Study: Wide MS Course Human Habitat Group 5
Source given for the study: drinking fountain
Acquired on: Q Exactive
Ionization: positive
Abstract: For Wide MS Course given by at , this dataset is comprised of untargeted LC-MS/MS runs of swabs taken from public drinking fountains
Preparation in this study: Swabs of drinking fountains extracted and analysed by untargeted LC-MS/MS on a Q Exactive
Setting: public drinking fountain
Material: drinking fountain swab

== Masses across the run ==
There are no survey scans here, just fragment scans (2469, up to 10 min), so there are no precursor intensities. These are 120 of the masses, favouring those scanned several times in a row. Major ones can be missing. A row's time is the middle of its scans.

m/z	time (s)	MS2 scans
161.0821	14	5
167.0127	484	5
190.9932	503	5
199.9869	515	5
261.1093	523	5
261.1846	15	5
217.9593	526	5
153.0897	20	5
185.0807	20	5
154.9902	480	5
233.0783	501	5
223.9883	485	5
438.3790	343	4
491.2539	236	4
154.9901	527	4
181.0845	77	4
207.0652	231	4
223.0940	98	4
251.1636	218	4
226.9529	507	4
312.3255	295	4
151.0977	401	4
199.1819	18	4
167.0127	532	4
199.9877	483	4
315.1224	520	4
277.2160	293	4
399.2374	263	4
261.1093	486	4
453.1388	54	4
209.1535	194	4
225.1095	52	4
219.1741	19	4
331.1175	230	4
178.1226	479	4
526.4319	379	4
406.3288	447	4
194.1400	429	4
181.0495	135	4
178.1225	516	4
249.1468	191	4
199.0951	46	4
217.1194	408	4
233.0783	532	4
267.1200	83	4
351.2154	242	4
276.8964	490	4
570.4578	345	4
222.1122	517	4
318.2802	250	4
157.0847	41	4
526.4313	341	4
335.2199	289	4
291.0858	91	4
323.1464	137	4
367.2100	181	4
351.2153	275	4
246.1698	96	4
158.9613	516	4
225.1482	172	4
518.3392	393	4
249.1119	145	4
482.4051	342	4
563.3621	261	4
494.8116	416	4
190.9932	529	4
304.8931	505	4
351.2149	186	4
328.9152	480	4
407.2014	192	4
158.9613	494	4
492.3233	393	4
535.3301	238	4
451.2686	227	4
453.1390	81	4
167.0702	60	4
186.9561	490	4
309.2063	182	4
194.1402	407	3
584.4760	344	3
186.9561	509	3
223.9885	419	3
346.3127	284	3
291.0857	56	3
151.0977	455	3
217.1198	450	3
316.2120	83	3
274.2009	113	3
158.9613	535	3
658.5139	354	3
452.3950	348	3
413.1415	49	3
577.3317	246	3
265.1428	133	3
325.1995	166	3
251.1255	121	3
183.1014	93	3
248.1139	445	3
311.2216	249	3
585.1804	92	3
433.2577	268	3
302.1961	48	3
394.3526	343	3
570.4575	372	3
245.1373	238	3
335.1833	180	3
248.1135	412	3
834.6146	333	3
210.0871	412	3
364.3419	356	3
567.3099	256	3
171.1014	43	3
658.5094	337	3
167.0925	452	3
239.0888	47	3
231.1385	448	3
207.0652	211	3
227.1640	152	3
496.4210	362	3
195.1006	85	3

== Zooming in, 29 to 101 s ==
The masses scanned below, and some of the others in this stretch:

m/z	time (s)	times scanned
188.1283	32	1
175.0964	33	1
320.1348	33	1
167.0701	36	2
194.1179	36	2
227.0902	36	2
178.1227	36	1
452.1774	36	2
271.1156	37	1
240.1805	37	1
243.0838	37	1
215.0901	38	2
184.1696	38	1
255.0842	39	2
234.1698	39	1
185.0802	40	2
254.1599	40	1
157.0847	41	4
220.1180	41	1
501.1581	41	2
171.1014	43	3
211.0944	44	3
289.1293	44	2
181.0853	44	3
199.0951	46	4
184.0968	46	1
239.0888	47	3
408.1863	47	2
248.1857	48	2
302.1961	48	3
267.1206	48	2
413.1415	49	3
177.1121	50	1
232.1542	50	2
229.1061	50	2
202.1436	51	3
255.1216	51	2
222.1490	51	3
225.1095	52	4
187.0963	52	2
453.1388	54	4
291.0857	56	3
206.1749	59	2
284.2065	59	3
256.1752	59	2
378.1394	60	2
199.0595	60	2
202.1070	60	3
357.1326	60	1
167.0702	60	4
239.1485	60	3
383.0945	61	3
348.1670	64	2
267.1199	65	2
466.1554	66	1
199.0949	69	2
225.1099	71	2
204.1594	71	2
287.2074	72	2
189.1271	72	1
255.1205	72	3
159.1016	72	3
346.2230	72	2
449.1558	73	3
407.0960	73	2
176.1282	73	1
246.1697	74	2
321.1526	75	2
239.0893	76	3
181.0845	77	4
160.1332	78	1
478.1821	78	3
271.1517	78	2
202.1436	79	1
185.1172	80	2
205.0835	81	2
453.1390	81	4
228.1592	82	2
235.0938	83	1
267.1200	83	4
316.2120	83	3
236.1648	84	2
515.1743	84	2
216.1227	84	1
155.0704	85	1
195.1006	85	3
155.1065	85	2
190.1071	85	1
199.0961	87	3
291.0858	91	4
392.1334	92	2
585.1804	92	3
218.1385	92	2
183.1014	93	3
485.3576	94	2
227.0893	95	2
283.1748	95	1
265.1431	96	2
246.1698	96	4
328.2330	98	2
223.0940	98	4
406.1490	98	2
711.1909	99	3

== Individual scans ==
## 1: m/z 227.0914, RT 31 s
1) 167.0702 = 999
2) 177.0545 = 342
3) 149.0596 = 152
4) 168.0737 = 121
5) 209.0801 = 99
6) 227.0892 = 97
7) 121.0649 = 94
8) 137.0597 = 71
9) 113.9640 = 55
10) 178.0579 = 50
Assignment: Likely formula C11H14O5 ([M+H]+, ion C11H15O5+).
Assigned peaks: m/z 121.0649 C8H9O+; m/z 137.0597 C8H9O2+ loss of C3H6O3; m/z 149.0596 C9H9O2+ loss of C2H6O3; m/z 167.0702 C9H11O3+ loss of C2H4O2; m/z 177.0545 C10H9O3+; m/z 209.0801 C11H13O4+ loss of H2O; m/z 227.0892 precursor

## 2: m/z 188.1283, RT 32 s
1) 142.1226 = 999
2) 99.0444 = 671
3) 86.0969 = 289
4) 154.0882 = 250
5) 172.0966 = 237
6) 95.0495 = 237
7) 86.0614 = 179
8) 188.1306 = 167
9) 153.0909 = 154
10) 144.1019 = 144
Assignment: Likely formula C9H17NO3 ([M+H]+, ion C9H18NO3+).
Assigned peaks: m/z 86.0969 C5H12N+; m/z 95.0495 C6H7O+; m/z 99.0444 C5H7O2+ loss of C4H11NO; m/z 142.1226 C8H16NO+ loss of CH2O2; m/z 144.1019 C7H14NO2+ loss of C2H4O; m/z 153.0909 C9H13O2+ loss of H2O + NH3; m/z 172.0966 C8H14NO3+ loss of CH4

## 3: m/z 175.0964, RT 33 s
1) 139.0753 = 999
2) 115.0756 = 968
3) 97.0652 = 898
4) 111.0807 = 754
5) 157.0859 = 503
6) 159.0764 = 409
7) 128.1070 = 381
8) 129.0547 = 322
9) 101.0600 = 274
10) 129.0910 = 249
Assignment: Likely formula C8H14O4 ([M+H]+, ion C8H15O4+).
Assigned peaks: m/z 97.0652 C6H9O+ loss of C2H6O3; m/z 101.0600 C5H9O2+ loss of C3H6O2; m/z 111.0807 C7H11O+ loss of CH2O2 + H2O; m/z 115.0756 C6H11O2+ loss of C2H4O2; m/z 129.0547 C6H9O3+ loss of C2H6O; m/z 129.0910 C7H13O2+ loss of CH2O2; m/z 139.0753 C8H11O2+ loss of 2 H2O; m/z 157.0859 C8H13O3+ loss of H2O

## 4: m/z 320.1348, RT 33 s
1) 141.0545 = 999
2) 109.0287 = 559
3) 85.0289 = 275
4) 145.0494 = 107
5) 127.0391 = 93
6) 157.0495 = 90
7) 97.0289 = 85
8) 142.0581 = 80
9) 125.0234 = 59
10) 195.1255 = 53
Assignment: Likely formula C13H18O8 ([M+NH4]+, ion C13H22NO8+).
Assigned peaks: m/z 85.0289 C4H5O2+; m/z 97.0289 C5H5O2+; m/z 109.0287 C6H5O2+; m/z 125.0234 C6H5O3+; m/z 127.0391 C6H7O3+; m/z 141.0545 C7H9O3+; m/z 145.0494 C6H9O4+; m/z 157.0495 C7H9O4+
Structure candidates for C13H18O8 [M+NH4]+, most likely first: Methoxybenzenediol + O-Hex, COc1cc(O)ccc1OC1OC(CO)C(O)C(O)C1O 0.26; COc1cc(O)cc(OC2OC(CO)C(O)C(O)C2O)c1 0.13; Tachioside, COc1cc(OC2OC(CO)C(O)C(O)C2O)ccc1O 0.12; COc1ccc(O)c(OC2OC(CO)C(O)C(O)C2O)c1 0.07; COc1c(O)cccc1OC1OC(CO)C(O)C(O)C1O 0.06; something else 0.36

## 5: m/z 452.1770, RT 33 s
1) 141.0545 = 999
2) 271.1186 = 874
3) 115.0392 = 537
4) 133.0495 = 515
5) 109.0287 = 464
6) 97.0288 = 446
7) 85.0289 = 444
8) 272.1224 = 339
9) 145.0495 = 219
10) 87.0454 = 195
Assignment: Likely formula C18H26O12 ([M+NH4]+, ion C18H30NO12+).
Assigned peaks: m/z 85.0289 C4H5O2+; m/z 97.0288 C5H5O2+; m/z 109.0287 C6H5O2+; m/z 115.0392 C5H7O3+; m/z 133.0495 C5H9O4+; m/z 141.0545 C7H9O3+; m/z 145.0495 C6H9O4+; m/z 271.1186 C13H19O6+

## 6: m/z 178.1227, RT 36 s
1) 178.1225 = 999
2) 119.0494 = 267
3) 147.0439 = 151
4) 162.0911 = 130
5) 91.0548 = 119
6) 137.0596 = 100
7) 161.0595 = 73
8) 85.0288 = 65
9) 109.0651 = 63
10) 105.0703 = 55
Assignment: Mass differences fit C3H9N to 119.0494. Fragments with one fitting formula: 109.0651 C7H9O+, 105.0703 C8H9+, 91.0548 C7H7+. Often a marker: 91.0548 (benzyl or tropylium); isomers are possible. No confident formula. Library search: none.

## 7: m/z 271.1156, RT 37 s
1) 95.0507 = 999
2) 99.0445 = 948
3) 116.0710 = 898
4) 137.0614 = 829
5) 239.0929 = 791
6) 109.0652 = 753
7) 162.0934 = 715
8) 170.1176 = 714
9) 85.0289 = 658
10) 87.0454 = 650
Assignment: Fragments with one fitting formula: 116.0710 C5H10NO2+, 109.0652 C7H9O+, 99.0445 C5H7O2+, 85.0289 C4H5O2+. No confident formula. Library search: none.

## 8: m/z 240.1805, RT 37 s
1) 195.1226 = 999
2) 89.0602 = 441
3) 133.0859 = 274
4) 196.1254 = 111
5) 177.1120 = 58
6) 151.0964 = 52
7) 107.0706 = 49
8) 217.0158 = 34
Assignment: [M+NH4]+ of C10H22O5, probably 3,6,9,12-Tetraoxatetradecan-1-ol, CCOCCOCCOCCOCCO.
Assigned peaks: m/z 89.0602 C4H9O2+; m/z 107.0706 C4H11O3+ (piece *OCCOCCO); m/z 151.0964 C6H15O4+ (piece *OCCOCCOCCO); m/z 177.1120 C8H17O4+; m/z 195.1226 C8H19O5+ loss of C2H7N
Structure candidates for C10H22O5 [M+NH4]+, most likely first: 3,6,9,12-Tetraoxatetradecan-1-ol, CCOCCOCCOCCOCCO 0.72; something else 0.28

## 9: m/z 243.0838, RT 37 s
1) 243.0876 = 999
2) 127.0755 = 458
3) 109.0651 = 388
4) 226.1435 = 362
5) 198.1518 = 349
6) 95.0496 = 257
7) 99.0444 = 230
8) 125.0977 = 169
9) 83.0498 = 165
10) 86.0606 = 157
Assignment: Fragments with one fitting formula: 127.0755 C7H11O2+, 99.0444 C5H7O2+, 86.0606 C4H8NO+, 83.0498 C5H7O+. No confident formula. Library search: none.

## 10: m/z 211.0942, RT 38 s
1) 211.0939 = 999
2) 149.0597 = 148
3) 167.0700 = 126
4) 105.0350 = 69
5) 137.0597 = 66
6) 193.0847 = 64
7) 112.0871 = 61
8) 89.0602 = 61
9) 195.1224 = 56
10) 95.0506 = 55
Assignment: Best ion formula, uncertain: C9H16NaO4+. Another ion of the same compound would help confirm this.

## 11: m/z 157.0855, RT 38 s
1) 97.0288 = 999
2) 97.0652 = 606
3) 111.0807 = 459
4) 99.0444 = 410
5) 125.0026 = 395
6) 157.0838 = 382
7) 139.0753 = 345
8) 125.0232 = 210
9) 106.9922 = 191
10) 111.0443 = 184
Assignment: Ion formula C8H13O3+; adduct and structure open.
Assigned peaks: m/z 97.0288 C5H5O2+ loss of C3H8O; m/z 97.0652 C6H9O+ loss of C2H4O2; m/z 99.0444 C5H7O2+ loss of C3H6O; m/z 111.0443 C6H7O2+ loss of C2H6O; m/z 111.0807 C7H11O+ loss of CH2O2; m/z 139.0753 C8H11O2+ loss of H2O

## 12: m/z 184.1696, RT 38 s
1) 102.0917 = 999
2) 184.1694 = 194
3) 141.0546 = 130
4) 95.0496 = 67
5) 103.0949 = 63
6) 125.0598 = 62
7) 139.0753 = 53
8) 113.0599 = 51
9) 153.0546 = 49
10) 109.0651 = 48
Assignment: Likely formula C11H21NO ([M+H]+, ion C11H22NO+).
Assigned peaks: m/z 95.0496 C6H7O+; m/z 102.0917 C5H12NO+ loss of C6H10; m/z 184.1694 precursor

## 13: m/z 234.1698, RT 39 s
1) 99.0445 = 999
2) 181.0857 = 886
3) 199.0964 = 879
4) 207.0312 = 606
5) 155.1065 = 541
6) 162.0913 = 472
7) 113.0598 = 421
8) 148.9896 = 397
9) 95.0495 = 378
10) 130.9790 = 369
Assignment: Best ion formula, uncertain: C11H24NO4+. Much of the strong signal is not assigned to this ion.

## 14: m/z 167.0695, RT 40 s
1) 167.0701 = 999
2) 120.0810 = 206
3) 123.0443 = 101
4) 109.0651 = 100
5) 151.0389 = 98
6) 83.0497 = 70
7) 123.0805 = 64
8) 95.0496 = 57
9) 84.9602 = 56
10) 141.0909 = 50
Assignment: Fragments with one fitting formula: 123.0443 C7H7O2+, 109.0651 C7H9O+, 95.0496 C6H7O+, 83.0497 C5H7O+. No confident formula. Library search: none.

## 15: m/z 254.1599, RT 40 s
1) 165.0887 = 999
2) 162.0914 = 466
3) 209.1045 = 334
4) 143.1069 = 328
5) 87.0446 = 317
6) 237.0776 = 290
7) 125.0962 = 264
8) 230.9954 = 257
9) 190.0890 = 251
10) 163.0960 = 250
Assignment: Ion formula C10H24NO6+; adduct and structure open. A better scan would help confirm this. Much of the strong signal is not assigned to this ion.

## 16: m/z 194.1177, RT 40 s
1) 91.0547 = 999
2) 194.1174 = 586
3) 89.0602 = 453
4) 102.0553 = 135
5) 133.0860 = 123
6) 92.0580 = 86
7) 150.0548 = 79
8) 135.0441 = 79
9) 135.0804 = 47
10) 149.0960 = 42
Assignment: Likely formula C11H15NO2 ([M+H]+, ion C11H16NO2+).
Assigned peaks: m/z 91.0547 C7H7+; m/z 102.0553 C4H8NO2+ loss of C7H8; m/z 135.0441 C8H7O2+ loss of C3H9N; m/z 149.0960 C10H13O+ loss of CH3NO; m/z 150.0548 C8H8NO2+ loss of C3H8; m/z 194.1174 precursor

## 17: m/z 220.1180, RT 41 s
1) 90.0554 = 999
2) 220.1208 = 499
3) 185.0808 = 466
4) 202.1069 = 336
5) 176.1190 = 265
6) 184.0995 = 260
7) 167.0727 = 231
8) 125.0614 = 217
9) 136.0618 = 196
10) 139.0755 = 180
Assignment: [M+H]+ of C9H17NO5; best candidate, uncertain: pantothenic acid, CC(C)(CO)C(O)C(=O)NCCC(=O)O.
Assigned peaks: m/z 90.0554 C3H8NO2+; m/z 139.0755 C8H11O2+; m/z 185.0808 C9H13O4+ loss of H2O + NH3; m/z 202.1069 C9H16NO4+ loss of H2O
Structure candidates, most likely first: pantothenic acid, CC(C)(CO)C(O)C(=O)NCCC(=O)O as [M+H]+ 0.57; 2,10-dioxatricyclo[5.3.1.04,11]undecane-4,5,6-triol, OC1C2CCOC3OCC(O)(C1O)C32 as [M+NH4]+ 0.03; something else 0.40

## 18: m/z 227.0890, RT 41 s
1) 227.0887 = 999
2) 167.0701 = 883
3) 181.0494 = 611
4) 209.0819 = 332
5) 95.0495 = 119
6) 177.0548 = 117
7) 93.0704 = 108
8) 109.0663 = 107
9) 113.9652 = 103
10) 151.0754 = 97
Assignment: Ion formula C9H16NaO5+; adduct and structure open. Another ion of the same compound would help confirm this.
Assigned peaks: m/z 93.0704 C7H9+; m/z 95.0495 C6H7O+; m/z 151.0754 C9H11O2+; m/z 167.0701 C9H11O3+; m/z 227.0887 precursor

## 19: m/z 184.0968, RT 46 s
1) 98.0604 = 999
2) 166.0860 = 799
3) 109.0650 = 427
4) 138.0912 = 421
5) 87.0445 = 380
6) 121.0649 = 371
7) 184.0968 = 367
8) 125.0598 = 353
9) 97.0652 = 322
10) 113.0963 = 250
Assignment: Ion formula C9H14NO3+; adduct and structure open.
Assigned peaks: m/z 87.0445 C4H7O2+ loss of C5H7NO; m/z 97.0652 C6H9O+ loss of C3H5NO2; m/z 98.0604 C5H8NO+ loss of C4H6O2; m/z 109.0650 C7H9O+ loss of C2H5NO2; m/z 113.0963 C7H13O+ loss of C2HNO2; m/z 121.0649 C8H9O+ loss of CH5NO2; m/z 125.0598 C7H9O2+ loss of C2H5NO; m/z 138.0912 C8H12NO+ loss of CH2O2; m/z 166.0860 C9H12NO2+ loss of H2O; m/z 184.0968 precursor

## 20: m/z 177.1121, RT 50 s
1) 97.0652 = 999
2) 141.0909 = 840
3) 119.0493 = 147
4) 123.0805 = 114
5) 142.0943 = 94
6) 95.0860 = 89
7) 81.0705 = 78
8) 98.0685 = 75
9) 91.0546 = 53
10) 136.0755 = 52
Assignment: Likely formula C8H16O4 ([M+H]+, ion C8H17O4+).
Assigned peaks: m/z 81.0705 C6H9+; m/z 91.0546 C7H7+; m/z 95.0860 C7H11+; m/z 97.0652 C6H9O+; m/z 141.0909 C8H13O2+ loss of 2 H2O
Structure candidates for C8H16O4 [M+H]+, most likely first: CC(O)C1(O)CCC(O)OC1C (in silico) 0.18; 2,3-Dihydropyrenophorolic acid, CC(O)CCC(O)CCC(=O)O 0.04; something else 0.78

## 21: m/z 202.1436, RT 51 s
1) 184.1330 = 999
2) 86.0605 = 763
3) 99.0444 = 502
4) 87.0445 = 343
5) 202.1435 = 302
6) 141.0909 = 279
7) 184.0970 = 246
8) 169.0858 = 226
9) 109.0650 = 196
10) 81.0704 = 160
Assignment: Likely formula C10H19NO3 ([M+H]+, ion C10H20NO3+).
Assigned peaks: m/z 81.0704 C6H9+; m/z 86.0605 C4H8NO+; m/z 87.0445 C4H7O2+; m/z 99.0444 C5H7O2+; m/z 109.0650 C7H9O+; m/z 141.0909 C8H13O2+ loss of C2H7NO; m/z 184.1330 C10H18NO2+ loss of H2O; m/z 202.1435 precursor

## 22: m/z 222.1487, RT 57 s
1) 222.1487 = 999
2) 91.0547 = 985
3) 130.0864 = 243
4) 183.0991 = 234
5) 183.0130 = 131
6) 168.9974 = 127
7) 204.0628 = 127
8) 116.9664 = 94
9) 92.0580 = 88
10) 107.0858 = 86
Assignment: Ion formula C13H20NO2+; adduct and structure open.
Assigned peaks: m/z 91.0547 C7H7+; m/z 107.0858 C8H11+; m/z 130.0864 C6H12NO2+ loss of C7H8; m/z 222.1487 precursor

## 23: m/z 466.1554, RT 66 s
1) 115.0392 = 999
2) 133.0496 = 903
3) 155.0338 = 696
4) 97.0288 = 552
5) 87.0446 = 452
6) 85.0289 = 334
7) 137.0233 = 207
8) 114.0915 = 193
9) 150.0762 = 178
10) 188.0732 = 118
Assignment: Likely formula C18H24O13 ([M+NH4]+, ion C18H28NO13+).
Assigned peaks: m/z 85.0289 C4H5O2+; m/z 87.0446 C4H7O2+; m/z 97.0288 C5H5O2+; m/z 115.0392 C5H7O3+; m/z 133.0496 C5H9O4+; m/z 137.0233 C7H5O3+; m/z 150.0762 C5H12NO4+; m/z 155.0338 C7H7O4+
Structure candidates for C18H24O13 [M+NH4]+, most likely first: O=C(OC1OC(COC2OCC(O)(CO)C2O)C(O)C(O)C1O)c1ccc(O)c(O)c1 0.13; O=C(O)c1ccc(O)c(OC2OC(COC3OCC(O)(CO)C3O)C(O)C(O)C2O)c1 (in silico) 0.04; O=C(O)c1ccc(OC2OC(COC3OCC(O)(CO)C3O)C(O)C(O)C2O)c(O)c1 (in silico) 0.04; something else 0.79

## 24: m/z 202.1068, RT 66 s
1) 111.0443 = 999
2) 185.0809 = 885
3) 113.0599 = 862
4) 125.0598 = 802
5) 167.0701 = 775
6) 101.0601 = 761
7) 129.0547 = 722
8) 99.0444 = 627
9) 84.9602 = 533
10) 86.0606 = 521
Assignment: Ion formula C9H16NO4+; adduct and structure open.
Assigned peaks: m/z 99.0444 C5H7O2+; m/z 101.0601 C5H9O2+; m/z 111.0443 C6H7O2+ loss of C3H9NO2; m/z 113.0599 C6H9O2+ loss of C3H7NO2; m/z 125.0598 C7H9O2+ loss of C2H7NO2; m/z 129.0547 C6H9O3+ loss of C3H7NO; m/z 167.0701 C9H11O3+ loss of H2O + NH3; m/z 185.0809 C9H13O4+ loss of NH3

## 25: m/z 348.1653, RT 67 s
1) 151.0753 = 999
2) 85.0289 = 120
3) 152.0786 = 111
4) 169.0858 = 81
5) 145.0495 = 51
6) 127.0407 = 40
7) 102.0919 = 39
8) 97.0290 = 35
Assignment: [M+NH4]+ of C15H22O8. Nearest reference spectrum Homovanillyl alcohol 4-O-glucoside, COc1cc(CCO)ccc1OC1OC(CO)C(O)C(O)C1O; the fit is partial, so an isomer is as likely.
Assigned peaks: m/z 85.0289 C4H5O2+; m/z 145.0495 C6H9O4+; m/z 151.0753 C9H11O2+; m/z 169.0858 C9H13O3+

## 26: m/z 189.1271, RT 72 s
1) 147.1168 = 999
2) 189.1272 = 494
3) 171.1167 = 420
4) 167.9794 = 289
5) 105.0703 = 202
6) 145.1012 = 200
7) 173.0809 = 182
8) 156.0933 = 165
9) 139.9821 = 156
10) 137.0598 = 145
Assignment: Ion formula C13H17O+; adduct and structure open.
Assigned peaks: m/z 105.0703 C8H9+ loss of C5H8O; m/z 145.1012 C11H13+ loss of C2H4O; m/z 147.1168 C11H15+ loss of C2H2O; m/z 156.0933 C12H12+•; m/z 171.1167 C13H15+ loss of H2O; m/z 189.1272 precursor

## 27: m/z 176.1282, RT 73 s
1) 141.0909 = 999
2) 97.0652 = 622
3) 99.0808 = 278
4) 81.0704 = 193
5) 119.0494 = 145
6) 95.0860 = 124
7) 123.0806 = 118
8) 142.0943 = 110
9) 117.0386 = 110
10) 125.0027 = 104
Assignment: Likely formula C8H14O3 ([M+NH4]+, ion C8H18NO3+).
Assigned peaks: m/z 81.0704 C6H9+; m/z 95.0860 C7H11+; m/z 97.0652 C6H9O+; m/z 99.0808 C6H11O+ loss of C2H7NO2; m/z 141.0909 C8H13O2+ loss of H2O + NH3
Structure candidates for C8H14O3 [M+NH4]+, most likely first: 5-ethyl-5-[(1R)-1-hydroxyethyl]oxolan-2-one, CCC1(C(C)O)CCC(=O)O1 0.05; 4-ethyl-5-oxohexanoic acid, CCC(CCC(=O)O)C(C)=O 0.05; 6-(1-hydroxyethyl)-5-methyloxan-2-one, CC(O)C1OC(=O)CCC1C 0.04; something else 0.86

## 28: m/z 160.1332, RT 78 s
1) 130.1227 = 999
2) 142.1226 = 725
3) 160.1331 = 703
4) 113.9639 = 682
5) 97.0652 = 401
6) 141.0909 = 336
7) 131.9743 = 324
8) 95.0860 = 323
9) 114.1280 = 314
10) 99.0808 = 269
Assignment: Ion formula C8H18NO2+; adduct and structure open.
Assigned peaks: m/z 95.0860 C7H11+; m/z 97.0652 C6H9O+; m/z 99.0808 C6H11O+ loss of C2H7NO; m/z 114.1280 C7H16N+ loss of CH2O2; m/z 130.1227 C7H16NO+ loss of CH2O; m/z 142.1226 C8H16NO+ loss of H2O; m/z 160.1331 precursor

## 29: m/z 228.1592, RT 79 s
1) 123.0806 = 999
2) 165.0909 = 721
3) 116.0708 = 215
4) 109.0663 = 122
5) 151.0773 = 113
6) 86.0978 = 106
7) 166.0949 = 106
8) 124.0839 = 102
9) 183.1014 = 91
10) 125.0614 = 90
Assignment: Ion formula C12H22NO3+; adduct and structure open.
Assigned peaks: m/z 165.0909 C10H13O2+; m/z 183.1014 C10H15O3+ loss of C2H7N

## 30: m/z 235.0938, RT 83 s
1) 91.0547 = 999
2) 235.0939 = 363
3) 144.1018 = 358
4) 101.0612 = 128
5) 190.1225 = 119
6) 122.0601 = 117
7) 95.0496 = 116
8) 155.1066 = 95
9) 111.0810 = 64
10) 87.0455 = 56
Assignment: Ion formula C11H16NaO4+; adduct and structure open. Another ion of the same compound would help confirm this.
Assigned peaks: m/z 91.0547 C7H7+; m/z 95.0496 C6H7O+; m/z 111.0810 C7H11O+; m/z 155.1066 C9H15O2+ loss of C2HNaO2; m/z 235.0939 precursor

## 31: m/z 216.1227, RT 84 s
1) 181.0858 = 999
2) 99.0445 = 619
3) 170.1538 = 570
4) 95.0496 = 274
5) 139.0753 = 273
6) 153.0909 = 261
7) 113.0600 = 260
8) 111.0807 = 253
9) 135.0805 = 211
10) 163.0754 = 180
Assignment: Likely formula C10H14O4 ([M+NH4]+, ion C10H18NO4+).
Assigned peaks: m/z 95.0496 C6H7O+; m/z 99.0445 C5H7O2+; m/z 111.0807 C7H11O+; m/z 113.0600 C6H9O2+; m/z 139.0753 C8H11O2+ loss of C2H7NO2; m/z 153.0909 C9H13O2+ loss of CH5NO2; m/z 163.0754 C10H11O2+ loss of 2 H2O + NH3; m/z 181.0858 C10H13O3+ loss of H2O + NH3
Structure candidates for C10H14O4 [M+NH4]+, most likely first: 1-(2-methyl-5-oxooxolan-2-yl)pentane-1,4-dione, CC(=O)CCC(=O)C1(C)CCC(=O)O1 0.23; CC1C2OC3(C)CC(=O)C1CC3(O)O2 0.03; something else 0.74

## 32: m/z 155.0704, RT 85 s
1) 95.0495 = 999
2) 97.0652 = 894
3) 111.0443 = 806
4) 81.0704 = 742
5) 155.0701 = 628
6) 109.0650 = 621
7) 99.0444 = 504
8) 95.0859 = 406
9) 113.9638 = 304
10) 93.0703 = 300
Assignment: Ion formula C8H11O3+; adduct and structure open.
Assigned peaks: m/z 81.0704 C6H9+ loss of C2H2O3; m/z 93.0703 C7H9+ loss of CH2O3; m/z 95.0495 C6H7O+ loss of C2H4O2; m/z 97.0652 C6H9O+ loss of C2H2O2; m/z 99.0444 C5H7O2+ loss of C3H4O; m/z 109.0650 C7H9O+ loss of CH2O2; m/z 111.0443 C6H7O2+ loss of C2H4O; m/z 155.0701 precursor

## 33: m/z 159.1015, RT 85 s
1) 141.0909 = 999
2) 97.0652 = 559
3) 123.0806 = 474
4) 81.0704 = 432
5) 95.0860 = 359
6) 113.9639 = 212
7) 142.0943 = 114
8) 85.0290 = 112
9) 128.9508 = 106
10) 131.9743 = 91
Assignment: This mass peaks at the same time as that of scan 27, and together they fit one molecule, C8H14O3, as [M+NH4]+ there and [M+H]+ here. The ion is then C8H15O3+.
Assigned peaks: m/z 81.0704 C6H9+ loss of C2H6O3; m/z 85.0290 C4H5O2+ loss of C4H10O; m/z 95.0860 C7H11+ loss of CH2O2 + H2O; m/z 97.0652 C6H9O+ loss of C2H6O2; m/z 141.0909 C8H13O2+ loss of H2O

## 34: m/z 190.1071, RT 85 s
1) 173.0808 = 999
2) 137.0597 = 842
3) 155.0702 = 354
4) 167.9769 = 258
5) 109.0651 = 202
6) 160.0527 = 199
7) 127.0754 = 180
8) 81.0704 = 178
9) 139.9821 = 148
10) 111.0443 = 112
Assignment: Likely formula C8H12O4 ([M+NH4]+, ion C8H16NO4+).
Assigned peaks: m/z 81.0704 C6H9+; m/z 109.0651 C7H9O+; m/z 111.0443 C6H7O2+; m/z 127.0754 C7H11O2+ loss of CH5NO2; m/z 137.0597 C8H9O2+ loss of 2 H2O + NH3; m/z 155.0702 C8H11O3+ loss of H2O + NH3; m/z 173.0808 C8H13O4+ loss of NH3

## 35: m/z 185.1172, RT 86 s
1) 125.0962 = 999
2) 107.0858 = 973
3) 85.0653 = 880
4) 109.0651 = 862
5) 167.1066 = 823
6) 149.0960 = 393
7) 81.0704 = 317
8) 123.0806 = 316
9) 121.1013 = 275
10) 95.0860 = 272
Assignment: Likely formula C10H16O3 ([M+H]+, ion C10H17O3+).
Assigned peaks: m/z 81.0704 C6H9+; m/z 85.0653 C5H9O+; m/z 95.0860 C7H11+ loss of C3H6O3; m/z 107.0858 C8H11+ loss of C2H6O3; m/z 109.0651 C7H9O+ loss of C3H8O2; m/z 149.0960 C10H13O+ loss of 2 H2O; m/z 167.1066 C10H15O2+ loss of H2O
Structure candidates for C10H16O3 [M+H]+, most likely first: 3-isopropenyl-6-oxoheptanoic acid, C=C(C)C(CCC(C)=O)CC(=O)O 0.14; something else 0.86

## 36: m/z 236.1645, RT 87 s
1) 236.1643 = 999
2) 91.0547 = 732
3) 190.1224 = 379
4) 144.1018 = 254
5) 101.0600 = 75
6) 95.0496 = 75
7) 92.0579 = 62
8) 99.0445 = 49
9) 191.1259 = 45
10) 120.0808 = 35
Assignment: Ion formula C14H22NO2+; adduct and structure open.
Assigned peaks: m/z 91.0547 C7H7+; m/z 95.0496 C6H7O+; m/z 99.0445 C5H7O2+; m/z 101.0600 C5H9O2+; m/z 120.0808 C8H10N+; m/z 144.1018 C7H14NO2+ loss of C7H8; m/z 190.1224 C12H16NO+ loss of C2H6O; m/z 236.1643 precursor

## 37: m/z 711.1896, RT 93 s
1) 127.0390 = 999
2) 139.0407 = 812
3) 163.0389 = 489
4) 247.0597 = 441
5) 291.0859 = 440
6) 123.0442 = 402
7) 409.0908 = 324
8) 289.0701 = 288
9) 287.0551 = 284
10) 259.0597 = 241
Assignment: Likely formula C35H34O16 ([M+H]+, ion C35H35O16+).
Assigned peaks: m/z 123.0442 C7H7O2+; m/z 127.0390 C6H7O3+; m/z 163.0389 C9H7O3+; m/z 247.0597 C13H11O5+; m/z 259.0597 C14H11O5+; m/z 287.0551 C15H11O6+; m/z 289.0701 C15H13O6+; m/z 291.0859 C15H15O6+; m/z 409.0908 C22H17O8+
Structure candidates for C35H34O16 [M+H]+, most likely first: Oc1cc(O)c2c(c1)OC(c1ccc(O)c(O)c1)C(OC1OCC(O)C(O)C1O)C2c1c(O)cc(O)c2c1OC(c1ccc(O)c(O)c1)C(O)C2 (in silico) 0.16; Oc1cc(O)c2c(c1)OC(c1ccc(O)c(O)c1)C(O)C2c1c(OC2OCC(O)C(O)C2O)cc(O)c2c1OC(c1ccc(O)c(O)c1)C(O)C2 0.06; something else 0.78

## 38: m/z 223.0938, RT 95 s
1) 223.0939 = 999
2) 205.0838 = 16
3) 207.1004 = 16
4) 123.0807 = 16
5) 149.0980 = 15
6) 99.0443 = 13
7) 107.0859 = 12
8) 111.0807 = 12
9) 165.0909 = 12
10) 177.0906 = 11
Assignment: Likely formula C10H16O4 ([M+Na]+, ion C10H16NaO4+).
Assigned peaks: m/z 99.0443 C5H7O2+; m/z 107.0859 C8H11+; m/z 111.0807 C7H11O+; m/z 165.0909 C10H13O2+; m/z 205.0838 C10H14NaO3+ loss of H2O; m/z 223.0939 precursor

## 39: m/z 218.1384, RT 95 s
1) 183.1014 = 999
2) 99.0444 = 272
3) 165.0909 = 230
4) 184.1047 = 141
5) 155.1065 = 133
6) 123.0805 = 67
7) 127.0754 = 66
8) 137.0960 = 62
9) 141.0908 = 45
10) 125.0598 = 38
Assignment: Likely formula C10H16O4 ([M+NH4]+, ion C10H20NO4+).
Assigned peaks: m/z 99.0444 C5H7O2+; m/z 127.0754 C7H11O2+ loss of C3H9NO2; m/z 137.0960 C9H13O+; m/z 141.0908 C8H13O2+ loss of C2H7NO2; m/z 155.1065 C9H15O2+ loss of CH5NO2; m/z 165.0909 C10H13O2+ loss of 2 H2O + NH3; m/z 183.1014 C10H15O3+ loss of H2O + NH3
Structure candidates for C10H16O4 [M+NH4]+, most likely first: 6,9-dioxo-decanoic acid, CC(=O)CCC(=O)CCCCC(=O)O 0.18; something else 0.82

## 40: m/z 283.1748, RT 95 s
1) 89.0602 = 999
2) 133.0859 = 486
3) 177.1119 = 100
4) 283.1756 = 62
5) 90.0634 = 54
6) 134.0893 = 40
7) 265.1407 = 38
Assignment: Level 2: Hexaethylene glycol | C12H26O7 | [M+H]+ | OCCOCCOCCOCCOCCOCCO.
Assigned peaks: m/z 89.0602 C4H9O2+ (piece *CCOCCO); m/z 133.0859 C6H13O3+ (piece *CCOCCOCCO); m/z 177.1119 C8H17O4+ (piece *CCOCCOCCOCCO); m/z 283.1756 precursor

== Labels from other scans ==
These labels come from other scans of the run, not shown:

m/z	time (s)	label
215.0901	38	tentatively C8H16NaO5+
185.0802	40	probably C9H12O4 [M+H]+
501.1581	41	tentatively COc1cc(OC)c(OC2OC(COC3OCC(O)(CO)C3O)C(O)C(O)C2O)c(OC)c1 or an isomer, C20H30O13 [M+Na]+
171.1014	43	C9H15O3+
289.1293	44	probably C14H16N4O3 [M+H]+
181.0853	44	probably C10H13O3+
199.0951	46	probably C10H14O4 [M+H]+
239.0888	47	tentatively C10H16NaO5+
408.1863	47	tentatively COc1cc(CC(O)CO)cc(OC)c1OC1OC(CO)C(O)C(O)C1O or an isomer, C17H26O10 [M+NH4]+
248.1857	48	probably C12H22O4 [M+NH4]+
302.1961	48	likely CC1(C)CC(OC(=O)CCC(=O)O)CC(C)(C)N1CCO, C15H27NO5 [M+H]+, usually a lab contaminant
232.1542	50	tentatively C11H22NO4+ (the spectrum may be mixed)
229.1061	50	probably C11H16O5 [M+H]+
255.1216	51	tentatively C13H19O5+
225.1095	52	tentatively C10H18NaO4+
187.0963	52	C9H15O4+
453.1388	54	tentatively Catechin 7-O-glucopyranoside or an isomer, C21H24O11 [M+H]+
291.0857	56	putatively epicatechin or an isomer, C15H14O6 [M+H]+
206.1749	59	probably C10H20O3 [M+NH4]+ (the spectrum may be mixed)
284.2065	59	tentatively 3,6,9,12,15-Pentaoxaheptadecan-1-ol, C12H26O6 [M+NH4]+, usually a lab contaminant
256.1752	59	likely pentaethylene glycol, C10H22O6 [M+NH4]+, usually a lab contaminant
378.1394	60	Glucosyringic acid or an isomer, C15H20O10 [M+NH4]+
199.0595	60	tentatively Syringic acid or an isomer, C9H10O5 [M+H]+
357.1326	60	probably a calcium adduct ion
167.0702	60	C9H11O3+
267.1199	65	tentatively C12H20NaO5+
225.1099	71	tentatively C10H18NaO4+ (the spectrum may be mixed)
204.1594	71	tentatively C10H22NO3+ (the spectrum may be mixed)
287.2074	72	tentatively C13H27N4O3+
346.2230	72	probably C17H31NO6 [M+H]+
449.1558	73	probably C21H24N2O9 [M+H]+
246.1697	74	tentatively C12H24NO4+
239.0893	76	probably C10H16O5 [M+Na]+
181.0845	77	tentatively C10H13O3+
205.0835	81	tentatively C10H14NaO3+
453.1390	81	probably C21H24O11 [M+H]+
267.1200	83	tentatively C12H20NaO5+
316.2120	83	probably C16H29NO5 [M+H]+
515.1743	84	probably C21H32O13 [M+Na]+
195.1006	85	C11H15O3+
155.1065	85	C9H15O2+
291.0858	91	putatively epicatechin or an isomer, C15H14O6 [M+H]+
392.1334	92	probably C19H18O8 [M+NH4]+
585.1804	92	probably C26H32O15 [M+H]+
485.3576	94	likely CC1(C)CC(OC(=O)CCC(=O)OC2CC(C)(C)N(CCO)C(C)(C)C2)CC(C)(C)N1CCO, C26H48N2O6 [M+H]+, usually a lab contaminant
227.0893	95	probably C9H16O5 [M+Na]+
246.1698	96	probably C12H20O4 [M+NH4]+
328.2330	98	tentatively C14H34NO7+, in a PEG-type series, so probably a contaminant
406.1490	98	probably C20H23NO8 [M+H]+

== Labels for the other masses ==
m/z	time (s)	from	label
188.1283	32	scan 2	probably C9H17NO3 [M+H]+
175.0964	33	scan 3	probably C8H14O4 [M+H]+
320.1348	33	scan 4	probably C13H18O8 [M+NH4]+
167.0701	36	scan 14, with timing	probably [M+H-H2O]+ of the molecule that gives 185.0802 (C9H12O4)
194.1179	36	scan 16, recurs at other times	probably C11H15NO2 [M+H]+ (perhaps background, or a peak's tail)
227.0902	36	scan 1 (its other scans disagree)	probably C11H14O5 [M+H]+
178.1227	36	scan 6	unknown
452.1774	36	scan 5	probably C18H26O12 [M+NH4]+
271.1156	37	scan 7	unknown
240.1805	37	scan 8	likely 3,6,9,12-Tetraoxatetradecan-1-ol, C10H22O5 [M+NH4]+, usually a lab contaminant
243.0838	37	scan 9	unknown
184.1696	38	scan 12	probably C11H21NO [M+H]+
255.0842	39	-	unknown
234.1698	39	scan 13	tentatively C11H24NO4+ (the spectrum may be mixed)
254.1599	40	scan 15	probably C10H24NO6+ (the spectrum may be mixed)
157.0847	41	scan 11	C8H13O3+
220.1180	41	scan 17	tentatively pantothenic acid, C9H17NO5 [M+H]+
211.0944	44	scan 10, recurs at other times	tentatively C9H16NaO4+ (perhaps background, or a peak's tail)
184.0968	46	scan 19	C9H14NO3+
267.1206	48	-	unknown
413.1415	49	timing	probably [M+Na]+ of the molecule that gives 408.1863 (tentatively COc1cc(CC(O)CO)cc(OC)c1OC1OC(CO)C(O)C(O)C1O or an isomer)
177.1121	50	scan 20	probably C8H16O4 [M+H]+
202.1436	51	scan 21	probably C10H19NO3 [M+H]+
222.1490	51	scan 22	C13H20NO2+
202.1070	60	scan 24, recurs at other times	C9H16NO4+ (perhaps background, or a peak's tail)
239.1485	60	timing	probably [M+H]+ of the molecule that gives 256.1752 (likely pentaethylene glycol), usually a lab contaminant
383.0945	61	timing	probably [M+Na]+ of the molecule that gives 378.1394 (Glucosyringic acid or an isomer)
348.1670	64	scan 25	tentatively Homovanillyl alcohol 4-O-glucoside or an isomer, C15H22O8 [M+NH4]+
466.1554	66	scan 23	probably C18H24O13 [M+NH4]+
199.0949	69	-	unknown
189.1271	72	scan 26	C13H17O+
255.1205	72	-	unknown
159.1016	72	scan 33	probably C8H14O3 [M+H]+
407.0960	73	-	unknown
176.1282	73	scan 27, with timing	probably [M+NH4]+ of the molecule that gives 159.1016 (C8H14O3)
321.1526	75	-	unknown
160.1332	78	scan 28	C8H18NO2+
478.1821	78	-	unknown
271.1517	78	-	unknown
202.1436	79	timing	probably [M+NH4]+ of the molecule that gives 185.1172 (C10H16O3)
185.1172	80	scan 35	probably C10H16O3 [M+H]+
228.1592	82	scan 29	C12H22NO3+
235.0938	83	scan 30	probably C11H16NaO4+
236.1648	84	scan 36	C14H22NO2+
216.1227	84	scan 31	probably C10H14O4 [M+NH4]+
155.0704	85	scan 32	C8H11O3+
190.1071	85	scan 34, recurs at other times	probably C8H12O4 [M+NH4]+ (perhaps background, or a peak's tail)
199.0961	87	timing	probably [M+H]+ of the molecule that gives 216.1227 (C10H14O4)
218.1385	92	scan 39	probably C10H16O4 [M+NH4]+
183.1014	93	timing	probably [M+H-H2O]+ of the molecule that gives 218.1385 (C10H16O4)
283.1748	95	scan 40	putatively Hexaethylene glycol, C12H26O7 [M+H]+, usually a lab contaminant
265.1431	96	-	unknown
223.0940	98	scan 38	probably C10H16O4 [M+Na]+
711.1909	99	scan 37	probably C35H34O16 [M+H]+

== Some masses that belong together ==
- At 40 s, 2 masses probably come from one molecule, C9H12O4: 185.0802 [M+H]+ and 167.0701 [M+H-H2O]+.
- At 47 s, 2 masses probably come from one molecule, tentatively COc1cc(CC(O)CO)cc(OC)c1OC1OC(CO)C(O)C(O)C1O or an isomer (C17H26O10): 408.1863 [M+NH4]+ and 413.1415 [M+Na]+.
- At 59 s, 2 masses probably come from one molecule, likely pentaethylene glycol (C10H22O6), usually a lab contaminant: 256.1752 [M+NH4]+ and 239.1485 [M+H]+.
- At 60 s, 2 masses probably come from one molecule, Glucosyringic acid or an isomer (C15H20O10): 378.1394 [M+NH4]+ and 383.0945 [M+Na]+.
- At 72 s, 2 masses probably come from one molecule, C8H14O3: 159.1016 [M+H]+ and 176.1282 [M+NH4]+.
- At 80 s, 2 masses probably come from one molecule, C10H16O3: 185.1172 [M+H]+ and 202.1436 [M+NH4]+.
- At 84 s, 2 masses probably come from one molecule, C10H14O4: 216.1227 [M+NH4]+ and 199.0961 [M+H]+.
- At 92 s, 2 masses probably come from one molecule, C10H16O4: 218.1385 [M+NH4]+ and 183.1014 [M+H-H2O]+.